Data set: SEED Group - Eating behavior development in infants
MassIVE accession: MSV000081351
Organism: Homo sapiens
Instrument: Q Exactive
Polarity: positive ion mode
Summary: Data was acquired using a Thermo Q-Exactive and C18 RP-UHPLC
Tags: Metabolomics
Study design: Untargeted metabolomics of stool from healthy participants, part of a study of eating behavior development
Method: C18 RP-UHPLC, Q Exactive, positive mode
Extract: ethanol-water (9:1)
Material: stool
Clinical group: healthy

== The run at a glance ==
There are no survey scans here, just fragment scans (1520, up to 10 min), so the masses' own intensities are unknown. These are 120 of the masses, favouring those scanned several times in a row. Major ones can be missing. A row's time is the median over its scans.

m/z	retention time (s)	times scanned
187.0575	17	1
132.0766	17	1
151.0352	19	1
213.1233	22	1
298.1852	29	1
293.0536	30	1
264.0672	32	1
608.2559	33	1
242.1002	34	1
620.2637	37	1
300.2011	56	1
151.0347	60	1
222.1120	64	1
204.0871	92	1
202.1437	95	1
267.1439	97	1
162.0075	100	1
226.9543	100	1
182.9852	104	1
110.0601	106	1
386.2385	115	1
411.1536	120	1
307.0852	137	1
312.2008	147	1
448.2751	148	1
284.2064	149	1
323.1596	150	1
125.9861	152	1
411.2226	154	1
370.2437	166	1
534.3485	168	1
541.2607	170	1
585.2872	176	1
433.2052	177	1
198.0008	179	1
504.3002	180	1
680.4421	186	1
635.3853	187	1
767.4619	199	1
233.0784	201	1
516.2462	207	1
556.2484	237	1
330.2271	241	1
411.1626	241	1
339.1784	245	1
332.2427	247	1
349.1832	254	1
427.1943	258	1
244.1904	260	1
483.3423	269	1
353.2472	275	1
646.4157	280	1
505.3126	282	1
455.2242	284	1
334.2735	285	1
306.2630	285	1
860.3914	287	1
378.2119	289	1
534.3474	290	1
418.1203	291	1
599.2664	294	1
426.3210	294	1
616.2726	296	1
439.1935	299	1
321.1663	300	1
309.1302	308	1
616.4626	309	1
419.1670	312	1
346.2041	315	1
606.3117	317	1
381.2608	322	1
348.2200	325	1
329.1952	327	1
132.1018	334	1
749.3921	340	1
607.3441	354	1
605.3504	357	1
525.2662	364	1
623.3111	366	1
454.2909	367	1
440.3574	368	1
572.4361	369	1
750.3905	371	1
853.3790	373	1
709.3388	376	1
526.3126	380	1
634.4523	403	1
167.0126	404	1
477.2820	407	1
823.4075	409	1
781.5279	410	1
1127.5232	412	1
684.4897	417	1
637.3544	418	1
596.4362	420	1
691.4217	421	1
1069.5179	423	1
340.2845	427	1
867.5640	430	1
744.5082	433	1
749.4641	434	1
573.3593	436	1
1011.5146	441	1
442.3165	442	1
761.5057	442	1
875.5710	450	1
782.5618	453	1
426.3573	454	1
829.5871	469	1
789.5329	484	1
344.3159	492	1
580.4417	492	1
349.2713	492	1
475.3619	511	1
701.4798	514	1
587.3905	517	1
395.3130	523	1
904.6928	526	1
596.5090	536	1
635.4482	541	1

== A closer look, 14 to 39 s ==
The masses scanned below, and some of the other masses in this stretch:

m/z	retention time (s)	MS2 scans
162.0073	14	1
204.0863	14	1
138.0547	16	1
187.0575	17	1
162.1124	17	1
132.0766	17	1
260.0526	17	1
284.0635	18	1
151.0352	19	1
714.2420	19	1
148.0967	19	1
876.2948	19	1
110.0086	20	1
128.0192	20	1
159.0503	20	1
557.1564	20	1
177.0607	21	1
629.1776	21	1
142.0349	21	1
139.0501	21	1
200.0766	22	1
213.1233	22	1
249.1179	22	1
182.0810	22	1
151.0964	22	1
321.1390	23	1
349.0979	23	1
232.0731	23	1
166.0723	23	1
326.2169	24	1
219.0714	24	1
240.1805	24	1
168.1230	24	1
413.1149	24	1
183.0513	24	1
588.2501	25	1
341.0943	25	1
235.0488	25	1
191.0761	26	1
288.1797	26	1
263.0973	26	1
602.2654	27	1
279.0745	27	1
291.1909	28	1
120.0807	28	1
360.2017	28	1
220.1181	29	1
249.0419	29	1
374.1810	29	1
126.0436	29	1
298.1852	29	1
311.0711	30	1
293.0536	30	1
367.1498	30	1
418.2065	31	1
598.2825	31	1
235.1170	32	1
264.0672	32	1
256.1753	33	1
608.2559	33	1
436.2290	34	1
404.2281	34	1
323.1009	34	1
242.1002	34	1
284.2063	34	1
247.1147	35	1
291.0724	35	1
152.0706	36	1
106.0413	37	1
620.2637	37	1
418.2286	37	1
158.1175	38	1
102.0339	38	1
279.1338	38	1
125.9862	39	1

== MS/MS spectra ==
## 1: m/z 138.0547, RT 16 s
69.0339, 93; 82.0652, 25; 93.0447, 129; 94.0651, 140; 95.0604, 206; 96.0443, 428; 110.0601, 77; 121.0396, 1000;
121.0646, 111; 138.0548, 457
Best ion formula, uncertain: C7H8NO2+. May be an in-source fragment.

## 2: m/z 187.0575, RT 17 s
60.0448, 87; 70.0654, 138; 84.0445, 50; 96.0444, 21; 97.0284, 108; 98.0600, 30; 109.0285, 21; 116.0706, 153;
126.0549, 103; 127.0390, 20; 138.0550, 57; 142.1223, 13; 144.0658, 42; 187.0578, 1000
Small ions: 96.0444 C5H6NO+, 84.0445 C4H6NO+. Possible markers: 84.0445 (glutamate or glutamine fragment).

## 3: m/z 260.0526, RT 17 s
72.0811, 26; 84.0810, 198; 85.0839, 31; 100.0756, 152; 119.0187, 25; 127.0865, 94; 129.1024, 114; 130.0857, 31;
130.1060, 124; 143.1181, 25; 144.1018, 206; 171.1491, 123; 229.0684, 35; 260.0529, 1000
Reads as inorganic or metal-containing ion. A better scan would help confirm this.

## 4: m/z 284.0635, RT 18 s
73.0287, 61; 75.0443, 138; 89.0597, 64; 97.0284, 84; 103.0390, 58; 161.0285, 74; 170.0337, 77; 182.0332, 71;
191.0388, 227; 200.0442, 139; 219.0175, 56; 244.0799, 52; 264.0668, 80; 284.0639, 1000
Small ions: 103.0390 C4H7O3+, 97.0284 C5H5O2+, 89.0597 C4H9O2+, 75.0443 C3H7O2+, 73.0287 C3H5O2+. Possible markers: 89.0597 (polyethylene glycol unit).

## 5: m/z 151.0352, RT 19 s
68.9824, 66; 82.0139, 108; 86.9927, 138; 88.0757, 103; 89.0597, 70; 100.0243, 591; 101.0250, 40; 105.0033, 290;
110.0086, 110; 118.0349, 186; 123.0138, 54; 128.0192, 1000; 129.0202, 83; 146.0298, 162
Reads as magnesium adduct ion (MgC5H7N2O2+).

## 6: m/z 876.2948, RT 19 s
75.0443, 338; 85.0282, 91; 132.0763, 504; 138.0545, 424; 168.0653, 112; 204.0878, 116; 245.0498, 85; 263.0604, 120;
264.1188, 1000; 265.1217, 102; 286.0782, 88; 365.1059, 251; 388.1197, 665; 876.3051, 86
Likely formula C32H55NO25 ([M+Na]+, ion C32H55NNaO25+).
Possible structures for C32H55NO25 [M+Na]+ (probability):
CC(=O)NC1C(OC2C(O)C(CO)OC(OC3C(CO)OC(O)C(O)C3O)C2O)OC(CO)C(OC2OC(C)C(O)C(O)C2O)C1OC1OC(CO)C(O)C(O)C1O (8%)
CC(=O)NC1C(OC2C(O)C(CO)OC(OC(C(O)CO)C(O)C(O)C=O)C2O)OC(CO)C(OC2OC(CO)C(O)C(O)C2OC2OC(C)C(O)C(O)C2O)C1O (6%)
CC(=O)NC1C(OC2C(CO)OC(OC3C(CO)OC(O)C(O)C3OC3OC(C)C(O)C(O)C3O)C(O)C2O)OC(CO)C(OC2OC(CO)C(O)C(O)C2O)C1O (5%)
CC(=O)NC1C(OC2C(CO)OC(OC3C(CO)OC(O)C(O)C3O)C(O)C2O)OC(CO)C(OC2OC(CO)C(O)C(O)C2OC2OC(C)C(O)C(O)C2O)C1O (4%)
CC(=O)NC1C(OC2C(O)C(CO)OC(OC(C(O)CO)C(OC3OC(C)C(O)C(O)C3O)C(O)C=O)C2O)OC(CO)C(OC2OC(CO)C(O)C(O)C2O)C1O (3%)
other (74%)
Peak formulas, by exact mass:
876.3051: C32H55NNaO25+ precursor
365.1059: C12H22NaO11+
263.0604: C6H15O11+
245.0498: C6H13O10+
168.0653: C8H10NO3+
138.0545: C7H8NO2+
85.0282: C4H5O2+
75.0443: C3H7O2+

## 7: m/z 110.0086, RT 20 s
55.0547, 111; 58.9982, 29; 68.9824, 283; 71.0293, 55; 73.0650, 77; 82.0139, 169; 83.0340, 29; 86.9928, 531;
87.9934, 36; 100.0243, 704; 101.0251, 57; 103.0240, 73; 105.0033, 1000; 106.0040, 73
Reads as magnesium adduct ion (MgC3H4NO2+).

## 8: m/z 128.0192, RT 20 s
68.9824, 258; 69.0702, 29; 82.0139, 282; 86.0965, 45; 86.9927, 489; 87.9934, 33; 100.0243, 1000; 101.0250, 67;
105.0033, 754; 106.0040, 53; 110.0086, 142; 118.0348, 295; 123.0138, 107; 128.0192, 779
Reads as magnesium adduct ion (MgC3H6NO3+).

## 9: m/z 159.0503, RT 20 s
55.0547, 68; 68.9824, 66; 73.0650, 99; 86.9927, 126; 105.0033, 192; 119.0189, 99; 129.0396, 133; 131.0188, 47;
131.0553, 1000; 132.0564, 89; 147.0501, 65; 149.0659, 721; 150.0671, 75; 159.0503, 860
Precursor loses CO to 131.0553, CH2O to 129.0396.

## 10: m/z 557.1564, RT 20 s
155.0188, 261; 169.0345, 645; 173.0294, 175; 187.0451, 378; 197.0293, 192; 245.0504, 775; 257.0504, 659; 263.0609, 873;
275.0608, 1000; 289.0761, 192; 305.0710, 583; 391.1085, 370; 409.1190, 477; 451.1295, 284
Tentative formulas, best first: C18H29N4O16+, score 0.21.

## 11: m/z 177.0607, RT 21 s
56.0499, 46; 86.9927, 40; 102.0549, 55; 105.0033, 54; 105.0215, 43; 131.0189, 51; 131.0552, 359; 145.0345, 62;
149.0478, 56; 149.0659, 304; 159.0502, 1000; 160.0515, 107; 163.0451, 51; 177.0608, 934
Precursor loses H2O to 159.0502, CO to 149.0659, CH2O2 to 131.0552.

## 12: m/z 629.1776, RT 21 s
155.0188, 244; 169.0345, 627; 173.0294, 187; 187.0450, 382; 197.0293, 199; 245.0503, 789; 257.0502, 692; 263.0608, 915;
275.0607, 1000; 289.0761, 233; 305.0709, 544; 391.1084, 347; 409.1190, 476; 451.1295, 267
Tentative formulas, best first: C21H33N4O18+, score 0.19; C31H34O12P+, score 0.09. Precursor loses C12H20O10 to 305.0709.

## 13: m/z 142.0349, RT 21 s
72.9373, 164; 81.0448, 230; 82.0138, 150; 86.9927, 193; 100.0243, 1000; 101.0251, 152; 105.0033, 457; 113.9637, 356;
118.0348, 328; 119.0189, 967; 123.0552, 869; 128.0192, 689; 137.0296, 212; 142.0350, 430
Precursor loses C2H2O to 100.0243, C2H4O2 to 82.0138.

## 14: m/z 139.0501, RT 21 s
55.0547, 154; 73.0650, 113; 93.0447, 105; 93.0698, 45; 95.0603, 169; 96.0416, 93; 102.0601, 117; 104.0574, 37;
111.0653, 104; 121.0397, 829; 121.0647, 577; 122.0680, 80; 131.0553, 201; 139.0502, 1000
Tentatively Urocanic acid, O=C(O)C=Cc1cnc[nH]1 (C6H6N2O2, [M+H]+). A better scan would help confirm this.
Possible structures for C6H6N2O2 [M+H]+ (probability):
Urocanic acid, O=C(O)C=Cc1cnc[nH]1 (59%)
other (41%)
Peak formulas, by exact mass:
139.0502: C6H7N2O2+ precursor
121.0397: C6H5N2O+ (H2O lost)
95.0603: C5H7N2+ (CO2 lost)
93.0447: C5H5N2+ (CH2O2 lost)
55.0547: C4H7+ (C2N2O2 lost)

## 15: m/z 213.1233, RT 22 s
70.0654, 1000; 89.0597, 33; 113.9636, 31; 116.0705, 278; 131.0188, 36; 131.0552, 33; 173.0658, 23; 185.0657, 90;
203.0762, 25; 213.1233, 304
Likely Pro-Pro, O=C(O)C1CCCN1C(=O)C1CCCN1 or a close isomer (C10H16N2O3, [M+H]+). Class: Carboxylic acids and derivatives. A better scan would help confirm this.
Peak formulas, by exact mass:
213.1233: C10H17N2O3+ precursor
116.0705: C5H10NO2+ (C5H7NO lost)
70.0654: C4H8N+

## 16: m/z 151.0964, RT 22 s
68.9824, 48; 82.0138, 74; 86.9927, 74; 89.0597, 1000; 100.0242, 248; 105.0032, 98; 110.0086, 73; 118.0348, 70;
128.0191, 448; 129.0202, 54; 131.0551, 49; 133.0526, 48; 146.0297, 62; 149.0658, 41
[M+H]+ of C6H14O4, probably Triethylene glycol, OCCOCCOCCO. Class: Organooxygen compounds.
Possible structures for C6H14O4 [M+H]+ (probability):
Triethylene glycol, OCCOCCOCCO (78%)
other (22%)
Peak formulas, by exact mass:
89.0597: C4H9O2+ (*CCOCCO)

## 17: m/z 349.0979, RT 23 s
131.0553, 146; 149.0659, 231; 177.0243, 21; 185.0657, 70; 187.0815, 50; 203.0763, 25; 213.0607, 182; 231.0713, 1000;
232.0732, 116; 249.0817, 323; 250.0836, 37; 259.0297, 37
Tentative formulas, best first: C13H22N2O5PS+, score 0.12.

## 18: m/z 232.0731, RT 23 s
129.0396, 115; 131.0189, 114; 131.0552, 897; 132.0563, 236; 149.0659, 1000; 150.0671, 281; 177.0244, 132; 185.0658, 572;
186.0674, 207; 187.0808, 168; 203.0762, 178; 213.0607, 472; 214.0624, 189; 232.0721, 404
Best ion formula, uncertain: C11H15KNO2+. Another ion of the same compound would help confirm this. Much of the strong signal is not assigned to this ion.

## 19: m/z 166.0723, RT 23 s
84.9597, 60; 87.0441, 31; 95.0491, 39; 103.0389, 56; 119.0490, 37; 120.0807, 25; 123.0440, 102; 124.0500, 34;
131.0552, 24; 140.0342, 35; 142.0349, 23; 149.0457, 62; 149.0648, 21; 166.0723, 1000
Likely formula C6H7N5O ([M+H]+, ion C6H8N5O+).

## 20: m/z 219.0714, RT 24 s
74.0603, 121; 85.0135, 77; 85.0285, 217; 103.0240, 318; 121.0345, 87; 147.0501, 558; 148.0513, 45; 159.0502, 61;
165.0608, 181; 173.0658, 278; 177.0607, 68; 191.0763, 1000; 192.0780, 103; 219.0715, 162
Precursor loses CO to 191.0763, CH2O2 to 173.0658.

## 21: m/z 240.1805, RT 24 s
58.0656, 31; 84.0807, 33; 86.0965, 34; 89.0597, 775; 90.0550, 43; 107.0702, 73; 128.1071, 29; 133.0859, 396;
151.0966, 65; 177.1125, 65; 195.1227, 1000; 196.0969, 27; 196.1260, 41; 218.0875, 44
[M+NH4]+ of C10H22O5, probably 3,6,9,12-Tetraoxatetradecan-1-ol, CCOCCOCCOCCOCCO. Class: Organooxygen compounds.
Possible structures for C10H22O5 [M+NH4]+ (probability):
3,6,9,12-Tetraoxatetradecan-1-ol, CCOCCOCCOCCOCCO (71%)
other (29%)
Peak formulas, by exact mass:
195.1227: C8H19O5+ (C2H7N lost)
177.1125: C8H17O4+
151.0966: C6H15O4+ (*OCCOCCOCCO)
107.0702: C4H11O3+ (*OCCOCCO)
89.0597: C4H9O2+

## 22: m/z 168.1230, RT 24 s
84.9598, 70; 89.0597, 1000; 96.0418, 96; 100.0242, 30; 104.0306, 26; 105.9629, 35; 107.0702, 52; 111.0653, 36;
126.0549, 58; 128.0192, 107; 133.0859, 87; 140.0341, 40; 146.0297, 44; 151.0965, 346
Comes out with scan 16, and together they fit one molecule, C6H14O4, as [M+H]+ there and [M+NH4]+ here. Tentatively Triethylene glycol, OCCOCCOCCO (C6H14O4, [M+NH4]+). Class: Organooxygen compounds.
Possible structures for C6H14O4 [M+NH4]+ (probability):
Triethylene glycol, OCCOCCOCCO (69%)
1-[1-(1-hydroxyethoxy)ethoxy]ethanol, CC(O)OC(C)OC(C)O (4%)
other (27%)
Peak formulas, by exact mass:
151.0965: C6H15O4+ (NH3 lost)
107.0702: C4H11O3+ (C2H7NO lost)
89.0597: C4H9O2+

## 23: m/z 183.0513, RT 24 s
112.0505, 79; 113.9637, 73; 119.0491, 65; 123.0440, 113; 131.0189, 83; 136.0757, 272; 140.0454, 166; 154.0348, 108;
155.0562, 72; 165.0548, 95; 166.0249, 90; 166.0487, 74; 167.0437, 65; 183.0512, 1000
Likely formula C6H6N4O3 ([M+H]+, ion C6H7N4O3+).

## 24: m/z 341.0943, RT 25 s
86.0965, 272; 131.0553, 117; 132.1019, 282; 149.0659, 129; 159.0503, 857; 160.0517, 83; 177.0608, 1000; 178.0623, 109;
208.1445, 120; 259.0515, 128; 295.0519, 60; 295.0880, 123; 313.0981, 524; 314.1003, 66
Precursor loses CH2O2 to 295.0880. Small ions: 132.1019 C6H14NO2+, 86.0965 C5H12N+. Possible markers: 86.0965 (leucine or isoleucine immonium).

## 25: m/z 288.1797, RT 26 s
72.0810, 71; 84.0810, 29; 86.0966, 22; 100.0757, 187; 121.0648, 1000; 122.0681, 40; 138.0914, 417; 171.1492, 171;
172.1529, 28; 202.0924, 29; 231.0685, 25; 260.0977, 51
Tentative formulas, best first: C14H26NO5+, score 0.35. Small ions: 171.1492 C9H19N2O+, 138.0914 C8H12NO+, 100.0757 C5H10NO+, 72.0810 C4H10N+.

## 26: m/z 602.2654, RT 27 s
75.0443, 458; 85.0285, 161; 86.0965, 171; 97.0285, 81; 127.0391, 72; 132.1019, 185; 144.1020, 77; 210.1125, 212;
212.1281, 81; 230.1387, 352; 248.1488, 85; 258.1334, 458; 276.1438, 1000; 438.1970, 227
Likely formula C24H43NO16 ([M+H]+, ion C24H44NO16+).
Peak formulas, by exact mass:
438.1970: C18H32NO11+
276.1438: C12H22NO6+
258.1334: C12H20NO5+
248.1488: C11H22NO5+
230.1387: C11H20NO4+
212.1281: C11H18NO3+
210.1125: C11H16NO3+
144.1020: C7H14NO2+
132.1019: C6H14NO2+
127.0391: C6H7O3+
97.0285: C5H5O2+
86.0965: C5H12N+
85.0285: C4H5O2+
75.0443: C3H7O2+

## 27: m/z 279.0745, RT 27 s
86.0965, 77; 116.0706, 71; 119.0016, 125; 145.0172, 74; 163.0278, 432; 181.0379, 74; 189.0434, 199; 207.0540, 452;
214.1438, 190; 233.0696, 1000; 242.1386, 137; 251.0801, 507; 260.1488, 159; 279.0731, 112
Precursor loses CO to 251.0801, CH2O2 to 233.0696. Small ions: 116.0706 C5H10NO2+, 86.0965 C5H12N+.

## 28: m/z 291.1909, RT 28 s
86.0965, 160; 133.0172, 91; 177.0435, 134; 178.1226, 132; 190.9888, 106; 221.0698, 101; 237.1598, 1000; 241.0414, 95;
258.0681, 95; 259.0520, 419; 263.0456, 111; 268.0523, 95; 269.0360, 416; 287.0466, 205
Composition C13H27N2O5+; not identified further. A better scan would help confirm this.

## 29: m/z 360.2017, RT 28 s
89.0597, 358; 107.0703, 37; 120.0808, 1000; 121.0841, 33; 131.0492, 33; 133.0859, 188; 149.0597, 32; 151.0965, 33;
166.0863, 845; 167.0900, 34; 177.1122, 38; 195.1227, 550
Tentative formulas, best first: C17H30NO7+, score 0.82. Assuming C17H30NO7+: peaks explained: 195.1227 C8H19O5+, 166.0863 C9H12NO2+, 89.0597 C4H9O2+.

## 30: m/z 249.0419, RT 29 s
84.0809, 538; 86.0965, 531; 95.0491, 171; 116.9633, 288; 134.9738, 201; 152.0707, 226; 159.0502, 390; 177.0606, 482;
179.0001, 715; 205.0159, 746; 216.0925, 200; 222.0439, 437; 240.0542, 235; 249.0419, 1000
Tentative formulas, best first: C12H10ClN2O2+, score 0.50. Top candidate: [M+H]+ of C12H9ClN2O2. Assuming C12H10ClN2O2+: peaks explained: 205.0159 C10H6ClN2O+, 179.0001 C8H4ClN2O+, 95.0491 C6H7O+.

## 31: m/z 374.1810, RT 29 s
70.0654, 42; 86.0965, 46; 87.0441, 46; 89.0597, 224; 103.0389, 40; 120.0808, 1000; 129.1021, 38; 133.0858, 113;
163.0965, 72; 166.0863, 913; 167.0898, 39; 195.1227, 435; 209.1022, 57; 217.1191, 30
Best ion formula, uncertain: C17H28NO8+. Another ion of the same compound would help confirm this.
Peak formulas, by exact mass:
209.1022: C8H17O6+
195.1227: C8H19O5+
166.0863: C9H12NO2+
163.0965: C7H15O4+
120.0808: C8H10N+
103.0389: C4H7O3+
89.0597: C4H9O2+
87.0441: C4H7O2+
86.0965: C5H12N+
70.0654: C4H8N+

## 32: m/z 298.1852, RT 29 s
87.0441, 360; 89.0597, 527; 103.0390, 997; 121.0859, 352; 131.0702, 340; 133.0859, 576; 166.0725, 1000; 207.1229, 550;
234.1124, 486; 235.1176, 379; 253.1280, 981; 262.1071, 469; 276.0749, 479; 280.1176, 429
Best ion formula, uncertain: C12H28NO7+. A better scan would help confirm this.
Peak formulas, by exact mass:
253.1280: C10H21O7+ (C2H7N lost)
235.1176: C10H19O6+
207.1229: C9H19O5+ (C3H9NO2 lost)
131.0702: C6H11O3+
121.0859: C5H13O3+
103.0390: C4H7O3+
89.0597: C4H9O2+
87.0441: C4H7O2+

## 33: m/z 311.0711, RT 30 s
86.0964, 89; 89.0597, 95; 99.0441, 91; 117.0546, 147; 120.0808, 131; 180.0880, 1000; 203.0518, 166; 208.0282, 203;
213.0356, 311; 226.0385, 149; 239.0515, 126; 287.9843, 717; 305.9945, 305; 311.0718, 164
Small ions: 120.0808 C8H10N+, 117.0546 C5H9O3+, 99.0441 C5H7O2+, 89.0597 C4H9O2+, 86.0964 C5H12N+.

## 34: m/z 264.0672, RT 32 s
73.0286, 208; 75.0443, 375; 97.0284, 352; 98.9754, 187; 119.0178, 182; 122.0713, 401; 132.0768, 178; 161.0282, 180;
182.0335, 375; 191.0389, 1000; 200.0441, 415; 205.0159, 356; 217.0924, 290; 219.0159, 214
Small ions: 97.0284 C5H5O2+, 73.0286 C3H5O2+.

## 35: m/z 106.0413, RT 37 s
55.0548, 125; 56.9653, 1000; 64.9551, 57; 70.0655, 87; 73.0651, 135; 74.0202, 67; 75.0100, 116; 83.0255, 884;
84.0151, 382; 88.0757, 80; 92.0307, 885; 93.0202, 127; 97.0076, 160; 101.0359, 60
Small ions: 70.0655 C4H8N+, 55.0548 C4H7+.

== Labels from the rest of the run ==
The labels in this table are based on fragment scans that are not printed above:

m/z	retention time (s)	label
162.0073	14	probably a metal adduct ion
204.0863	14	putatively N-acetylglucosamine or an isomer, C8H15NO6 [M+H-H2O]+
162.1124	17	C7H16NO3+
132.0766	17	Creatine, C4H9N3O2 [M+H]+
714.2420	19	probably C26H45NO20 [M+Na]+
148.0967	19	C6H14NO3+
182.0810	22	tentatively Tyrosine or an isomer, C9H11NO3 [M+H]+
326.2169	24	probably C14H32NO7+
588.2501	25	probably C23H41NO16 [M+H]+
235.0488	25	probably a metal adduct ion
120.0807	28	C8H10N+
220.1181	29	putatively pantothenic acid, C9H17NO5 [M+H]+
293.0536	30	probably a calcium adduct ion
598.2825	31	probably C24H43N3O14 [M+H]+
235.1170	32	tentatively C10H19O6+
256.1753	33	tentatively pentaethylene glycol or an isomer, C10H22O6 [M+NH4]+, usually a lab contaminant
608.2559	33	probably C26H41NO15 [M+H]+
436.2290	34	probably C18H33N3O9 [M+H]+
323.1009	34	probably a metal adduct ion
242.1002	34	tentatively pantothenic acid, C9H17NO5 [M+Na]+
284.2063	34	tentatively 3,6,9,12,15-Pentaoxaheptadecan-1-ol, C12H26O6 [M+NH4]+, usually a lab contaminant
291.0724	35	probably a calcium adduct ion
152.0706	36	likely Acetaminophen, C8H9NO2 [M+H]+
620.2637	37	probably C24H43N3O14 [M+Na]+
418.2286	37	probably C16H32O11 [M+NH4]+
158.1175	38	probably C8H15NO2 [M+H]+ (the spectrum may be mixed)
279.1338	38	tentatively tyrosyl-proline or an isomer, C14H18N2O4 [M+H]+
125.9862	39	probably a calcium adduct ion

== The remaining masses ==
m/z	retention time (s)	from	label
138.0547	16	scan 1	tentatively C7H8NO2+
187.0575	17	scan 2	unknown
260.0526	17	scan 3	probably an inorganic or metal-containing ion
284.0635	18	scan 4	unknown
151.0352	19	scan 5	probably a magnesium adduct ion
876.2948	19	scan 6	probably C32H55NO25 [M+Na]+
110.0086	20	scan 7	probably a magnesium adduct ion
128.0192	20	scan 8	probably a magnesium adduct ion
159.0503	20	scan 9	unknown
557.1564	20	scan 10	unknown
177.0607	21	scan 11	unknown
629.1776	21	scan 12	unknown
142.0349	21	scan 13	unknown
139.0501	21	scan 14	tentatively Urocanic acid, C6H6N2O2 [M+H]+
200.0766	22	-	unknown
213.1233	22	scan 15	likely Pro-Pro or an isomer, C10H16N2O3 [M+H]+
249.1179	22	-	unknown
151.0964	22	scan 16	likely Triethylene glycol, C6H14O4 [M+H]+, usually a lab contaminant
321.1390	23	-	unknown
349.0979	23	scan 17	unknown
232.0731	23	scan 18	tentatively C11H15KNO2+ (the spectrum may be mixed)
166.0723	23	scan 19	probably C6H7N5O [M+H]+
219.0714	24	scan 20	unknown
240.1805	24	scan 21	likely 3,6,9,12-Tetraoxatetradecan-1-ol, C10H22O5 [M+NH4]+, usually a lab contaminant
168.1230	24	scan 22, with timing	probably [M+NH4]+ of the molecule that gives 151.0964 (likely Triethylene glycol), usually a lab contaminant
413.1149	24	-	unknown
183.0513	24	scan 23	probably C6H6N4O3 [M+H]+
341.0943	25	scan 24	unknown
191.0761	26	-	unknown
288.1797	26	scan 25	unknown
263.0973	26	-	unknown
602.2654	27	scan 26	probably C24H43NO16 [M+H]+
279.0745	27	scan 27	unknown
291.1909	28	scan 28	probably C13H27N2O5+
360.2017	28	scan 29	unknown
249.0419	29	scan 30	unknown
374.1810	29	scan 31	tentatively C17H28NO8+
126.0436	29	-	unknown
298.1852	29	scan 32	tentatively C12H28NO7+
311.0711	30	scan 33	unknown
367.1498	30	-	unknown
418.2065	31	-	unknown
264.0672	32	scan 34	unknown
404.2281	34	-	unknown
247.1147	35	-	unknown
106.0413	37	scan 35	unknown
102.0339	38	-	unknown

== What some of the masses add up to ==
- At 22 s, 2 masses probably come from one molecule, likely Triethylene glycol (C6H14O4), usually a lab contaminant: 151.0964 [M+H]+ and 168.1230 [M+NH4]+.